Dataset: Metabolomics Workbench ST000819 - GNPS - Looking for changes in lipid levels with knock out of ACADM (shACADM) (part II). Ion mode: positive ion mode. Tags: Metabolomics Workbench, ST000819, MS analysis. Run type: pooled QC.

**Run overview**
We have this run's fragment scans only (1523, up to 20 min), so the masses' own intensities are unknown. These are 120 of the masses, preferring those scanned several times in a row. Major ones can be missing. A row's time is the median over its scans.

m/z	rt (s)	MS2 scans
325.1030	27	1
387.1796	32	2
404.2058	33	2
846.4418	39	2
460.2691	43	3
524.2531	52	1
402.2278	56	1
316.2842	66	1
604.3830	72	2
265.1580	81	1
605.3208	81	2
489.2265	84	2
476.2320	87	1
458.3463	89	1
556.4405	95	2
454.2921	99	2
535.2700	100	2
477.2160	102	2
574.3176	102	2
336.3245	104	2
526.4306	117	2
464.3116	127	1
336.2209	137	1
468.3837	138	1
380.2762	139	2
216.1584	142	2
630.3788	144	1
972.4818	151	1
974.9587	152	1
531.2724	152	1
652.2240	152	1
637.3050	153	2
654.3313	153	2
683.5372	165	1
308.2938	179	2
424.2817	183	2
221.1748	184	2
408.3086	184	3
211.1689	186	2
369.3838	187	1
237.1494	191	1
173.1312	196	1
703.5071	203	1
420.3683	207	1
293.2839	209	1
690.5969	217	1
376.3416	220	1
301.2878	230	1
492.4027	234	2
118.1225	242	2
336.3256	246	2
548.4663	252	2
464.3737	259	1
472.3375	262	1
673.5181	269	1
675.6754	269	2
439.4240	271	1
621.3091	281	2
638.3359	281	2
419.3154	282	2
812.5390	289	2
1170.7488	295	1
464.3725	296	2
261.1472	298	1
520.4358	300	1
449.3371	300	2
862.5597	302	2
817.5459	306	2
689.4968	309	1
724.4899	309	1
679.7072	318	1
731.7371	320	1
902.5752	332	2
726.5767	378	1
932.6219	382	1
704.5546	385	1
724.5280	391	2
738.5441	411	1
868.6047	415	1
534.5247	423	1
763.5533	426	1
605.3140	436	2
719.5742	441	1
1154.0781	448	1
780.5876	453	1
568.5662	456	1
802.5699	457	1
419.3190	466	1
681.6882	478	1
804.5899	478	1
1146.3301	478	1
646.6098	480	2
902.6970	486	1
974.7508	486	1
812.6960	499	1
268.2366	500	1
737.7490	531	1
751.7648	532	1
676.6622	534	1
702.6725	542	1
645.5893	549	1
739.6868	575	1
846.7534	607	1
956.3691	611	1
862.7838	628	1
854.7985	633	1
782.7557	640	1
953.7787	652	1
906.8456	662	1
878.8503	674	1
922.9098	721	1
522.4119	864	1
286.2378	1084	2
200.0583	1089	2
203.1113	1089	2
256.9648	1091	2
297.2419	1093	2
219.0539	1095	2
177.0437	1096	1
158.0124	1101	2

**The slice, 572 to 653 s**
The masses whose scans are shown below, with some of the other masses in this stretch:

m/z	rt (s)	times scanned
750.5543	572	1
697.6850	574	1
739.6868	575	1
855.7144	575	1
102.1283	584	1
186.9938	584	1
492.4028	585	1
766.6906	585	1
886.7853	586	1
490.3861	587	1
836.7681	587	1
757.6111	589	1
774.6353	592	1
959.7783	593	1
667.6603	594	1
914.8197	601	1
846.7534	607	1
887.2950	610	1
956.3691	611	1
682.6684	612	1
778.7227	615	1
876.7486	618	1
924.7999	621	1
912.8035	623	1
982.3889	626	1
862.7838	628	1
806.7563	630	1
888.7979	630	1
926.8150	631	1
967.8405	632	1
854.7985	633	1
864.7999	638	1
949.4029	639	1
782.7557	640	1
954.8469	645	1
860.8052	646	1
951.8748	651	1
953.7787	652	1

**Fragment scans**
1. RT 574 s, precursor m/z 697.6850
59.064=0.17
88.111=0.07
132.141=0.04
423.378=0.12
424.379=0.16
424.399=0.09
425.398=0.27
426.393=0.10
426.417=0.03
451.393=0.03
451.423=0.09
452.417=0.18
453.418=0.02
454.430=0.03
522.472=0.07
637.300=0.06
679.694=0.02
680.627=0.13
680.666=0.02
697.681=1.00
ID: Ion formula probably C43H89N2O4+. Another ion of the same compound would help confirm this.

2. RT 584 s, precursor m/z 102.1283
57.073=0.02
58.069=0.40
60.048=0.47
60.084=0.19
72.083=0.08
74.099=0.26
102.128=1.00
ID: Ion formula probably C6H16N+. Some main peaks are unassigned, so the spectrum may be mixed.

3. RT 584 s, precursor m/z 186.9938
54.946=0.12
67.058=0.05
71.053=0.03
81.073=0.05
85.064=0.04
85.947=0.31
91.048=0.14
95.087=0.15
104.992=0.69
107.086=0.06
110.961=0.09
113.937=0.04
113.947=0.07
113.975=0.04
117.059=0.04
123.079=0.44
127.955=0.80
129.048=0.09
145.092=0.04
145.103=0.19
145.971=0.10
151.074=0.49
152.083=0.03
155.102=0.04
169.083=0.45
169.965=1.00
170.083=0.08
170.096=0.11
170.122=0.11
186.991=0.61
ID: Formula: undetermined. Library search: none.

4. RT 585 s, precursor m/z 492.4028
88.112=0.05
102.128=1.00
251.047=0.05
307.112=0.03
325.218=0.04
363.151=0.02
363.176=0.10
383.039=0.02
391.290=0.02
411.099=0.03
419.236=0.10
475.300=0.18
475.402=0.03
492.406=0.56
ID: By mass alone: 102.128 C6H16N+. Candidate ion formulas, none certain: C30H54NO4+ 0.23. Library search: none.

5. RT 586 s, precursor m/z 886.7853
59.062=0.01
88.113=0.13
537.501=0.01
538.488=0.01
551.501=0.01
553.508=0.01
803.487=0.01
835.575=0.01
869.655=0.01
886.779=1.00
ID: Ion formula probably C56H104NO6+. (p = 0.81).
Peak formulas, by exact mass:
- m/z 537.501 C38H65O+
- m/z 551.501 C35H67O4+
- m/z 886.779 precursor

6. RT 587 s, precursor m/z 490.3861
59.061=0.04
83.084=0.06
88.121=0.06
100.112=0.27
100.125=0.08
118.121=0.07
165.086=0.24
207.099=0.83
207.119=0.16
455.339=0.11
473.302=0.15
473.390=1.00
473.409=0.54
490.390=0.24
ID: By mass alone: 100.112 C6H14N+, 83.084 C6H11+. Formula: undetermined. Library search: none.

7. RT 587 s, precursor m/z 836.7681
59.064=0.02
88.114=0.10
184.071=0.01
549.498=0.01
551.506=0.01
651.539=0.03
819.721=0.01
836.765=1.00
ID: Composition C52H102NO6+; not identified further. This scan alone may not settle the call.

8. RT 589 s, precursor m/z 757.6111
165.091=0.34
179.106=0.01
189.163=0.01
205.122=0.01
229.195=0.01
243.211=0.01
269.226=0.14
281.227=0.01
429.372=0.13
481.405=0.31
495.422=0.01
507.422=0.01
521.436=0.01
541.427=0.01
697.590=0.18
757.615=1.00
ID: Precursor loses C2H4O2 to 697.590. Candidate ion formulas, none certain: C51H81O4+ 0.30. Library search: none.

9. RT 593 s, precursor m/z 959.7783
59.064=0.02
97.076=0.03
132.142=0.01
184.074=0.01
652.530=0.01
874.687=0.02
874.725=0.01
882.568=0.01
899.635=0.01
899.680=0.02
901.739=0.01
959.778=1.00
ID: Tentatively the lipid PS O-48:2 (C54H104NO9P, [M+NH4]+).

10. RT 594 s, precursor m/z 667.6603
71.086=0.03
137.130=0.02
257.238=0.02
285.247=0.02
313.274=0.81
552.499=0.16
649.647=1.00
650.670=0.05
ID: Ion formula probably C43H87O4+. (p = 0.88).
Peak formulas, by exact mass:
- m/z 313.274 C19H37O3+
- m/z 649.647 C43H85O3+ loss of H2O

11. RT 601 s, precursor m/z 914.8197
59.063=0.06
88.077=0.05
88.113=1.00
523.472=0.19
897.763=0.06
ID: Ion formula probably C58H108NO6+. This scan alone may not settle the call.

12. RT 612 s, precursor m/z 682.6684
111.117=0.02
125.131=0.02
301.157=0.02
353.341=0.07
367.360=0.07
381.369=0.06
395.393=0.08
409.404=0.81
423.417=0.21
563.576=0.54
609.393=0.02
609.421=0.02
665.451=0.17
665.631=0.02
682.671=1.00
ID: Candidate ion formulas, none certain: C43H88NO4+ 0.41. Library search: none.

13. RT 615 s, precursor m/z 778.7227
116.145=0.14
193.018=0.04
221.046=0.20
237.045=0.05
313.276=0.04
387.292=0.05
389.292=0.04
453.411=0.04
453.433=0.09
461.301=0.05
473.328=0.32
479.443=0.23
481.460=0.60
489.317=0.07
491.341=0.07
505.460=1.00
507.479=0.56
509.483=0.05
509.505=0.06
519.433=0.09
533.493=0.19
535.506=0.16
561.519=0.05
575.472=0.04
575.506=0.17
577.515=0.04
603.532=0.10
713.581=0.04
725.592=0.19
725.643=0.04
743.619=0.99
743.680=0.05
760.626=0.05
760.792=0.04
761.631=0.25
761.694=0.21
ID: Likely formula C49H92O5 ([M+NH4]+, ion C49H96NO5+). (p = 0.89).
Peak formulas, by exact mass:
- m/z 479.443 C31H59O3+
- m/z 481.460 C31H61O3+
- m/z 505.460 C33H61O3+
- m/z 507.479 C33H63O3+
- m/z 533.493 C35H65O3+
- m/z 535.506 C35H67O3+
- m/z 577.515 C37H69O4+

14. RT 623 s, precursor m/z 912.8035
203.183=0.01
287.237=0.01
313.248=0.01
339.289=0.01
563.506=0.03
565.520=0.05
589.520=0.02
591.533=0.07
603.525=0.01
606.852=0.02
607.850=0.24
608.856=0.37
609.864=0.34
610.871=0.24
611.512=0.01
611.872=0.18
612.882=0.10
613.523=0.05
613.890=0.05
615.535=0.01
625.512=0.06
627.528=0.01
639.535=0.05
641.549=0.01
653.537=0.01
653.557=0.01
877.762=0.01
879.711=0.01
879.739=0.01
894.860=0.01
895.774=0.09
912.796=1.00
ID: Ion formula probably C58H106NO6+.

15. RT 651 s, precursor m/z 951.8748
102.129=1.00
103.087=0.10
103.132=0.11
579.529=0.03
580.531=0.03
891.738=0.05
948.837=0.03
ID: By mass alone: 103.087 C4H11N2O+, 102.129 C6H16N+. Formula: undetermined. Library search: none.

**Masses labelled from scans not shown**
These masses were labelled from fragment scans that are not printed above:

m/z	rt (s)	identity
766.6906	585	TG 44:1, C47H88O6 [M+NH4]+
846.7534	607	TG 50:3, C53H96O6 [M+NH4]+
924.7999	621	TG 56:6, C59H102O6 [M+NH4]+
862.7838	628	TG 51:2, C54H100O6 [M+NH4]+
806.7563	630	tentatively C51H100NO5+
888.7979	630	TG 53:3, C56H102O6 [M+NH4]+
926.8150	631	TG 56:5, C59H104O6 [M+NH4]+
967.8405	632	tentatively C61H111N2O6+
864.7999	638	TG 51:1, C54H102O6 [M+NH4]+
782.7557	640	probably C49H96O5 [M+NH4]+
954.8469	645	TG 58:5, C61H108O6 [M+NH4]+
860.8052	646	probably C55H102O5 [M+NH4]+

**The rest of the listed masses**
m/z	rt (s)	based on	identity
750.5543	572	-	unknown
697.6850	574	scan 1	tentatively C43H89N2O4+
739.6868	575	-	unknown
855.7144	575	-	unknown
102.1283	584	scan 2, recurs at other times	tentatively C6H16N+ (the spectrum may be mixed) (perhaps background, or a peak's tail)
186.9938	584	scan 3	unknown
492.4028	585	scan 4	unknown
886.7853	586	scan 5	tentatively C56H104NO6+
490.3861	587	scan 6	unknown
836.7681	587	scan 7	probably C52H102NO6+
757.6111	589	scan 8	unknown
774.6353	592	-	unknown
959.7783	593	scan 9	tentatively PS O-48:2, C54H104NO9P [M+NH4]+
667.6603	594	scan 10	tentatively C43H87O4+
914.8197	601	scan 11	tentatively C58H108NO6+
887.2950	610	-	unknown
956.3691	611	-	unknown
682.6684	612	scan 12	unknown
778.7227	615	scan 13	probably C49H92O5 [M+NH4]+
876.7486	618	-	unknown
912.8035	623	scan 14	tentatively C58H106NO6+
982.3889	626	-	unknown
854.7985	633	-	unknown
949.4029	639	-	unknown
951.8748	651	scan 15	unknown
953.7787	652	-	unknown